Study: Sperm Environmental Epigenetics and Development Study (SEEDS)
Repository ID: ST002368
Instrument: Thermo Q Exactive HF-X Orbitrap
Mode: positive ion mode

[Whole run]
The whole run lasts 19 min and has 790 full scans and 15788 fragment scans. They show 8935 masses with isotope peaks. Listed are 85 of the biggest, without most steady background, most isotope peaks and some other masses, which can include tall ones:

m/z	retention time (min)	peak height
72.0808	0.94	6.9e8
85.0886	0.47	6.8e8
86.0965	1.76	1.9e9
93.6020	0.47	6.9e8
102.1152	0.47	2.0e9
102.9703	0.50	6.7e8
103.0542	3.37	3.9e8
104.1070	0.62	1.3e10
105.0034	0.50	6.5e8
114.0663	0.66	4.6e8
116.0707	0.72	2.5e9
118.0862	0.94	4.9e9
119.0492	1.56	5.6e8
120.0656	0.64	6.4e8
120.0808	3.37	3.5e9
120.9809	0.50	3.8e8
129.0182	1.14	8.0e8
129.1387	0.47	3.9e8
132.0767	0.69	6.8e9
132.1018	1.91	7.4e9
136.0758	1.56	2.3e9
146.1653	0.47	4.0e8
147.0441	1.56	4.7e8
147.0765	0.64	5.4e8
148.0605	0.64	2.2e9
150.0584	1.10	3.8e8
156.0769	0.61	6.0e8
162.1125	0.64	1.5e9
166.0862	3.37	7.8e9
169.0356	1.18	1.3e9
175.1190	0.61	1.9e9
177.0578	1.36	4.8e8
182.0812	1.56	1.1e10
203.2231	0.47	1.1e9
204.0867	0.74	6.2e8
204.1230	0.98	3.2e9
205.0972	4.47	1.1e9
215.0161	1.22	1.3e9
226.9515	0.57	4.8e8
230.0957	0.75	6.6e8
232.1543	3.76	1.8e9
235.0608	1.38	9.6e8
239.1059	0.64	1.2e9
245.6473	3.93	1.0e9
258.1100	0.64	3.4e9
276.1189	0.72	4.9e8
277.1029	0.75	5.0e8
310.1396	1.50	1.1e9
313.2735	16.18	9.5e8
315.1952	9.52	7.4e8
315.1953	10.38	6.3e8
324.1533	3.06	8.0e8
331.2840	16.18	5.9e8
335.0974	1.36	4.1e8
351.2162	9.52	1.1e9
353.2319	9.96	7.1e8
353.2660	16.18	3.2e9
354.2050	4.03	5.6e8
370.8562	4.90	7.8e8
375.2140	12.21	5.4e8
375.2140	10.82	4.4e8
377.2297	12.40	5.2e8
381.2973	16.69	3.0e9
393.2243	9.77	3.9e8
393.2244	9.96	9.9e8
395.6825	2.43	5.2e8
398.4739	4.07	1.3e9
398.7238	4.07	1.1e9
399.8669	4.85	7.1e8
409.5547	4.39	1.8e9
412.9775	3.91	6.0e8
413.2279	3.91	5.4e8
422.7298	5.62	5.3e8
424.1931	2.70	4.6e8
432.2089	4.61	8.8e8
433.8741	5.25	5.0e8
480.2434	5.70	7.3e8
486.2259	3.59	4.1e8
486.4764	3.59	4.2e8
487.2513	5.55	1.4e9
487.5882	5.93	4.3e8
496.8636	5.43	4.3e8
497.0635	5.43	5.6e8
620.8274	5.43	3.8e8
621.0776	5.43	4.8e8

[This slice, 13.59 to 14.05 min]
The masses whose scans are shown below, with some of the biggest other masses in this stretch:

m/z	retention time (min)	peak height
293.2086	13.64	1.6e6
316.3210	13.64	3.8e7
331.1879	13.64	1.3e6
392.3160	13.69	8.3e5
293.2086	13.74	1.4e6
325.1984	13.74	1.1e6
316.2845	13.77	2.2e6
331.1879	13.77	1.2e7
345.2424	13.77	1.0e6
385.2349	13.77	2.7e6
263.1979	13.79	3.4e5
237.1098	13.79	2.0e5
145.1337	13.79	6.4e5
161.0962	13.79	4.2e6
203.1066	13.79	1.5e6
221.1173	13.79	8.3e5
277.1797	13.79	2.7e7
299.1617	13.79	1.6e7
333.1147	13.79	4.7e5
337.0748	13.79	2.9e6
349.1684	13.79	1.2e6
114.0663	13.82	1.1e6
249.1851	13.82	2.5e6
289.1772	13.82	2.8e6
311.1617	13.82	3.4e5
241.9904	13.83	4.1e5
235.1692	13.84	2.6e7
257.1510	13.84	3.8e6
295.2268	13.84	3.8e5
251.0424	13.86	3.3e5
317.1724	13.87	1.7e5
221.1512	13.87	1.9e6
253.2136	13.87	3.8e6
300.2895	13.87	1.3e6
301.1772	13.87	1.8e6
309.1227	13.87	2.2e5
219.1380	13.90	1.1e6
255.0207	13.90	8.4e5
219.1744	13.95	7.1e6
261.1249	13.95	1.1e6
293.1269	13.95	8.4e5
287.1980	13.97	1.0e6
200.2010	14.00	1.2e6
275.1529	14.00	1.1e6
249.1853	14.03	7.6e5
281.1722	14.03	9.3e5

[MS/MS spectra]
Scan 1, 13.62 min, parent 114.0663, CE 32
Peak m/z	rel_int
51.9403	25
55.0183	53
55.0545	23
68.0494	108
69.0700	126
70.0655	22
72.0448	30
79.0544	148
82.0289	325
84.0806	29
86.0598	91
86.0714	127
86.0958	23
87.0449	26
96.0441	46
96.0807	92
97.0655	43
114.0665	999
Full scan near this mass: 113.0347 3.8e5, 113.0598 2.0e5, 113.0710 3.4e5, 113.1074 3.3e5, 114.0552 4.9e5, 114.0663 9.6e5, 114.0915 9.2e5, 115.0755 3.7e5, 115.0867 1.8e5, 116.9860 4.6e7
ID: The ion is C4H8N3O+. The spectrum may be mixed.

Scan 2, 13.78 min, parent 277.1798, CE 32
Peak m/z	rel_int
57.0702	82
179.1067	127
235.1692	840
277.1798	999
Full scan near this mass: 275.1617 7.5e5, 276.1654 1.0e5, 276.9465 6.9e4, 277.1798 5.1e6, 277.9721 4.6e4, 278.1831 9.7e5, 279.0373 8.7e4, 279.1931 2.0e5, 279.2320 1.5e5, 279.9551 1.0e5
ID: The ion is C17H25O3+.
Fragment ions:
  m/z 277.1798 C17H25O3+ (precursor)
  m/z 235.1692 C15H23O2+ (loss of C2H2O)
  m/z 179.1067 C11H15O2+ (loss of C6H10O)
  m/z 57.0702 C4H9+

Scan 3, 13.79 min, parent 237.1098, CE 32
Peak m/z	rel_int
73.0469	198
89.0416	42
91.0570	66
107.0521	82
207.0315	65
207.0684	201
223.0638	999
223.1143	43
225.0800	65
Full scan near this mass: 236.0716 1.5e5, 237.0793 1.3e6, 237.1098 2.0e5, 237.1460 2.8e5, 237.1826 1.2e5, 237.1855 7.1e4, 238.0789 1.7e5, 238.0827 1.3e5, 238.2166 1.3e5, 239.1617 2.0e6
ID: Likely siloxane background ion. The spectrum may be mixed.

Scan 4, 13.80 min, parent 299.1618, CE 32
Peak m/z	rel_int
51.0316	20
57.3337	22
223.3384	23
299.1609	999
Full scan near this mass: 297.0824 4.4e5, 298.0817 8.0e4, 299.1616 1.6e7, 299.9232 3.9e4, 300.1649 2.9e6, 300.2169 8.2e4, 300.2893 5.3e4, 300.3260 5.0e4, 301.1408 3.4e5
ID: The ion is C17H24NaO3+. A better scan would help confirm this.

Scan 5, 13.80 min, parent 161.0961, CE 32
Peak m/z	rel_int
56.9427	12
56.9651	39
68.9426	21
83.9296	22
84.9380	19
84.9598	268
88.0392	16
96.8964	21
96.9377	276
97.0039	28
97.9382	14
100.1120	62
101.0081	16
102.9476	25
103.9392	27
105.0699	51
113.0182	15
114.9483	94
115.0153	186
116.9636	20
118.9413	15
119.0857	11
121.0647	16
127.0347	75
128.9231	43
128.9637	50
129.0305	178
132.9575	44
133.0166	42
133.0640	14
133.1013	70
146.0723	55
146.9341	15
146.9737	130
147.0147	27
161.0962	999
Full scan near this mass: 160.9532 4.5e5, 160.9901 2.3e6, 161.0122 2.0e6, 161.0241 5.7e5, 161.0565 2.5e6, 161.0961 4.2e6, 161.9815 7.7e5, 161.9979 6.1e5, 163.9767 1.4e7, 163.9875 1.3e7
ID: Best ion formula, uncertain: C11H13O+. Possibly formed in the source. Some main peaks are unassigned, so the spectrum may be mixed. The spectrum may be mixed.

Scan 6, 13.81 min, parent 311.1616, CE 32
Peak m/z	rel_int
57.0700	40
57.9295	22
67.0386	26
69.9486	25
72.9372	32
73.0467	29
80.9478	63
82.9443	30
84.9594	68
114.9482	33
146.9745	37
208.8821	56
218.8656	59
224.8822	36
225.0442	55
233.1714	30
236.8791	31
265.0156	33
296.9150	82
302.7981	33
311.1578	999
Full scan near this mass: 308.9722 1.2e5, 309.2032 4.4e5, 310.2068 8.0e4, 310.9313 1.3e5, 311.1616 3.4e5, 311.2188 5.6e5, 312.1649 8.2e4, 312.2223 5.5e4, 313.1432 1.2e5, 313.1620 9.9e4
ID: The ion is C18H24NaO3+. This ion alone may not settle the call. The spectrum may be mixed.

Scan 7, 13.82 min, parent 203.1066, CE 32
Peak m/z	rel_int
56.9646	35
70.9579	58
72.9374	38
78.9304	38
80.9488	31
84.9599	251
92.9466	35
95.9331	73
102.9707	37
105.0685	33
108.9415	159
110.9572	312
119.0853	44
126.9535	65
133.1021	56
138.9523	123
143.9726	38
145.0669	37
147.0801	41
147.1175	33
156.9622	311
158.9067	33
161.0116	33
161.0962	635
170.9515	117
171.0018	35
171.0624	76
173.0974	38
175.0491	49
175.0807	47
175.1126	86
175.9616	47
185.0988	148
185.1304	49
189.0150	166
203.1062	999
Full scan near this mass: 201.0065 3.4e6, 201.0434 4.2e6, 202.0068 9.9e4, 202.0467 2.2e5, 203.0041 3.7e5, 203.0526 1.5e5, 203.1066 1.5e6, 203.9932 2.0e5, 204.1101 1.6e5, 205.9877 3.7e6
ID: Best ion formula, uncertain: C13H15O2+.

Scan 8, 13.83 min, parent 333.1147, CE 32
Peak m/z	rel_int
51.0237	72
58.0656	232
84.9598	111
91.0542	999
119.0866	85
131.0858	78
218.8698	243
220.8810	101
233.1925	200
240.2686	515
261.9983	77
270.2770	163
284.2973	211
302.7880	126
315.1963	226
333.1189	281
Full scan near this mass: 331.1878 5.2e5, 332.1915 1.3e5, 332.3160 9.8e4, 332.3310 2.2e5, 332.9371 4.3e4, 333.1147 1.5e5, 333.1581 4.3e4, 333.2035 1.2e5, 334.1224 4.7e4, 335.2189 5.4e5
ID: Small ions: 131.0858 C10H11+, 91.0542 C7H7+, 58.0656 C3H8N+. No confident formula. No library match. The spectrum may be mixed.

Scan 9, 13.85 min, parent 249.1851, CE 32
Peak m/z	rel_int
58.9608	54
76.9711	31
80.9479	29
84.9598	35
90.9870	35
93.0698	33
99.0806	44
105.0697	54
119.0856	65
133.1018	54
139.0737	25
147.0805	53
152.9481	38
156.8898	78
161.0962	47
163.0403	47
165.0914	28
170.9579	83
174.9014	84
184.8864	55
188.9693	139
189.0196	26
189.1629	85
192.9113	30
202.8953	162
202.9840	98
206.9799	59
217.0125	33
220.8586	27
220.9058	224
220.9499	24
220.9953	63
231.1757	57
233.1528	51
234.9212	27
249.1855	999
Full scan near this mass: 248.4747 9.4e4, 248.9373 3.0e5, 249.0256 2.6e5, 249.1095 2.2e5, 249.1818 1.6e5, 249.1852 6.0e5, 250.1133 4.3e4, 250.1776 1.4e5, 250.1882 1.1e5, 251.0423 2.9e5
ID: Best ion formula, uncertain: C16H25O2+. The spectrum may be mixed.

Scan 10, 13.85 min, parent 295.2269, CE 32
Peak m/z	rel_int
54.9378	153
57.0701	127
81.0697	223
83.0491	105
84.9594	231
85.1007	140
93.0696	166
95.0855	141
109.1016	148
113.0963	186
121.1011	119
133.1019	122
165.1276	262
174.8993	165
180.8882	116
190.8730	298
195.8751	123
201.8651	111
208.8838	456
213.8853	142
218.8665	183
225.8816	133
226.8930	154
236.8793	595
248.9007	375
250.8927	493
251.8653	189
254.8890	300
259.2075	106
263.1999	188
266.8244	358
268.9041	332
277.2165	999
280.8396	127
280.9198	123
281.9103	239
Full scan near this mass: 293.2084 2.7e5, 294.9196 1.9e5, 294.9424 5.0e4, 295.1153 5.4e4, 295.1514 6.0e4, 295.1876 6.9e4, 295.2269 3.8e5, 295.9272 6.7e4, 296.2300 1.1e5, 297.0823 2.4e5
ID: Neutral losses: H2O to 277.2165. Small ions: 165.1276 C11H17O+, 133.1019 C10H13+, 121.1011 C9H13+, 113.0963 C7H13O+, 109.1016 C8H13+, 95.0855 C7H11+, 93.0696 C7H9+, 85.1007 C6H13+, 83.0491 C5H7O+, 81.0697 C6H9+, 57.0701 C4H9+. No confident formula. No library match. The spectrum may be mixed.

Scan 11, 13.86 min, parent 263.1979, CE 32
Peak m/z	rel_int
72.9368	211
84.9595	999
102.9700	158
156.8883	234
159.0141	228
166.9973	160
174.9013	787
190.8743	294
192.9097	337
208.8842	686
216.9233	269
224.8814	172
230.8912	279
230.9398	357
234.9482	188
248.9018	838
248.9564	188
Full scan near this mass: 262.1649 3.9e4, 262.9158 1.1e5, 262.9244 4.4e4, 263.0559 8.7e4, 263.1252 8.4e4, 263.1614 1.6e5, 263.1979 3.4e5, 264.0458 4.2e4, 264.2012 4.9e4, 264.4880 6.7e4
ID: Likely inorganic or metal-containing ion. The spectrum may be mixed.

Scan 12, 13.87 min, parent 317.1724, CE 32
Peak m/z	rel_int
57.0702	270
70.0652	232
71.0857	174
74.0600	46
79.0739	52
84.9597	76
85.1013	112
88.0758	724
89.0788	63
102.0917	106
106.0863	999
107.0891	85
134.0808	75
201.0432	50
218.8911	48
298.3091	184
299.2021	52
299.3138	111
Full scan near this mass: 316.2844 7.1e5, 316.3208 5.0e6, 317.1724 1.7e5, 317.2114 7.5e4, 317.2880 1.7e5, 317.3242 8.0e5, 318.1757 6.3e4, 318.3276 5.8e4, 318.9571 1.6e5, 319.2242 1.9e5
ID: Small ions: 106.0863 C4H12NO2+, 102.0917 C5H12NO+, 88.0758 C4H10NO+, 85.1013 C6H13+, 71.0857 C5H11+, 70.0652 C4H8N+, 57.0702 C4H9+. No confident formula. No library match. The spectrum may be mixed.

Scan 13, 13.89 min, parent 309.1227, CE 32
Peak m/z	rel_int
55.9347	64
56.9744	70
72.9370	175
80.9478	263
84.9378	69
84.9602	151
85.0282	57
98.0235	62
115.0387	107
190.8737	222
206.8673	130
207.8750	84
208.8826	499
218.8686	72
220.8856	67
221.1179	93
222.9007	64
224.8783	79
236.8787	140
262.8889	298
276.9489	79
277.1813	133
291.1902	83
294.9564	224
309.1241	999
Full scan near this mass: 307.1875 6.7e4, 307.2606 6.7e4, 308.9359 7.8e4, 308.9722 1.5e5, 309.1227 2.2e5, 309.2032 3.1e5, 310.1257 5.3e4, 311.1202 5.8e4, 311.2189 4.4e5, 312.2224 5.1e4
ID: Small ions: 115.0387 C5H7O3+, 98.0235 C4H4NO2+, 85.0282 C4H5O2+. No confident formula. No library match. The spectrum may be mixed.

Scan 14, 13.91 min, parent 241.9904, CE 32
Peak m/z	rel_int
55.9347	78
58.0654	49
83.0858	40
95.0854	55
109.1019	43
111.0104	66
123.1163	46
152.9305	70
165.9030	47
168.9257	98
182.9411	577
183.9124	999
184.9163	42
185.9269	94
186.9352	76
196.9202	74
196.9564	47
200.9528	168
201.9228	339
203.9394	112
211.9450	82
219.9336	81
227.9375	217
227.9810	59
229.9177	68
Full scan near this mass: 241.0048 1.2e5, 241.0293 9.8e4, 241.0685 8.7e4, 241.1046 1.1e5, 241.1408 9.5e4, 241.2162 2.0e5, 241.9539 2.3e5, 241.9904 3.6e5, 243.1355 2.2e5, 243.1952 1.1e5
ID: Likely inorganic or metal-containing ion.

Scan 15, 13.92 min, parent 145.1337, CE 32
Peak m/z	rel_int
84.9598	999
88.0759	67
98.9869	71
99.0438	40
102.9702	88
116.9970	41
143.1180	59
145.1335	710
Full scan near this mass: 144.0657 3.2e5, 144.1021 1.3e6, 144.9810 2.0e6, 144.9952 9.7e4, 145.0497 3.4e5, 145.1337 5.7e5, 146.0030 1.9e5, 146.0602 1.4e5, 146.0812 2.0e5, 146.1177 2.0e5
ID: Best ion formula, uncertain: C7H17N2O+. Some main peaks are unassigned, so the spectrum may be mixed. The spectrum may be mixed.

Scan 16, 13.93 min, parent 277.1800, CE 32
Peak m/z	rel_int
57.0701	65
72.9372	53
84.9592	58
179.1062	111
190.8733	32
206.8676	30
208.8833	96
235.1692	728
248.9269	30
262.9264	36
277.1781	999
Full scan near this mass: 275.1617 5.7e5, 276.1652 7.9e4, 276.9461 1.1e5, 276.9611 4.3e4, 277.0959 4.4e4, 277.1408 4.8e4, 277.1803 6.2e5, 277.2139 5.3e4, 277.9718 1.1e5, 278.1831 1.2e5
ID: Neutral losses: C2H2O to 235.1692. Candidate ion formulas, none certain: C17H25O3+, score 0.67. Under C17H25O3+: assigned ions: 235.1692 C15H23O2+, 179.1062 C11H15O2+, 57.0701 C4H9+. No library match.

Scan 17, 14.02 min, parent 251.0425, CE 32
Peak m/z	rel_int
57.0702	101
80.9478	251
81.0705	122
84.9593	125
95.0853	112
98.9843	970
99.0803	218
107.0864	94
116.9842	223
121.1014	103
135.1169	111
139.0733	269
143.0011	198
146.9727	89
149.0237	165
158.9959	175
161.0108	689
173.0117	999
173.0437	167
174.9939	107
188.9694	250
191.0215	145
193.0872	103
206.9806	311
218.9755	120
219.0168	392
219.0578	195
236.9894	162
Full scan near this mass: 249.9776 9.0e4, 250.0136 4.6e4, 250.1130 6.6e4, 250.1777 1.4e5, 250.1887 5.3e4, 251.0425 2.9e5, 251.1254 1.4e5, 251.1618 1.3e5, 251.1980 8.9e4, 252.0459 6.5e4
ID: Likely metal adduct ion. The spectrum may be mixed.

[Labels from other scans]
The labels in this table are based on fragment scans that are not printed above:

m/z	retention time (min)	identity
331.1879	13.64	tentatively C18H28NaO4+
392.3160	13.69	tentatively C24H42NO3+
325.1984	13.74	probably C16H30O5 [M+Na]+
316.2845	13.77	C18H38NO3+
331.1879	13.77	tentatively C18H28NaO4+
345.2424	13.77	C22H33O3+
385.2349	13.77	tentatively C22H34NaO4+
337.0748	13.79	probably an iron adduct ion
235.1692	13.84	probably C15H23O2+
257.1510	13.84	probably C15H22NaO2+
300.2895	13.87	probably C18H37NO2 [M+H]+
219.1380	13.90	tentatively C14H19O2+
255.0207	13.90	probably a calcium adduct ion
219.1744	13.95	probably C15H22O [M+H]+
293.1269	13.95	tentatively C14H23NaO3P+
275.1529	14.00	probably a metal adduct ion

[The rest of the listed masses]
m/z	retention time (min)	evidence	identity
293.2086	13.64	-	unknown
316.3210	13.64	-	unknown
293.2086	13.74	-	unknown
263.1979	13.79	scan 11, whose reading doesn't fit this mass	unknown
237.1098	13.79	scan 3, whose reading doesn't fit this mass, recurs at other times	unknown (perhaps background, or a peak's tail)
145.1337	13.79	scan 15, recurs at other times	tentatively C7H17N2O+ (the spectrum may be mixed) (perhaps background, or a peak's tail)
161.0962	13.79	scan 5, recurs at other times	tentatively C11H13O+ (the spectrum may be mixed) (perhaps background, or a peak's tail)
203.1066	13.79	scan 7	tentatively C13H15O2+
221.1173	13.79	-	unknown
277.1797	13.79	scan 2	C17H25O3+
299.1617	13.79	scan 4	probably C17H24NaO3+
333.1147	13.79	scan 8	unknown
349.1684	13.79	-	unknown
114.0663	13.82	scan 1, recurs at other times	probably C4H8N3O+ (the spectrum may be mixed) (perhaps background, or a peak's tail)
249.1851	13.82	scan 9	tentatively C16H25O2+ (the spectrum may be mixed)
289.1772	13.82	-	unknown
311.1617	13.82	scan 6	probably C18H24NaO3+ (the spectrum may be mixed)
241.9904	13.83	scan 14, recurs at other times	probably an inorganic or metal-containing ion (perhaps background, or a peak's tail)
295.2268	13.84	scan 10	unknown
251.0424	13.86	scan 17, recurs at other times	probably a metal adduct ion (perhaps background, or a peak's tail)
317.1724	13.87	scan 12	unknown
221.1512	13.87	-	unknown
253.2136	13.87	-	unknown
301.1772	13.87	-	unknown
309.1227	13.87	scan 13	unknown
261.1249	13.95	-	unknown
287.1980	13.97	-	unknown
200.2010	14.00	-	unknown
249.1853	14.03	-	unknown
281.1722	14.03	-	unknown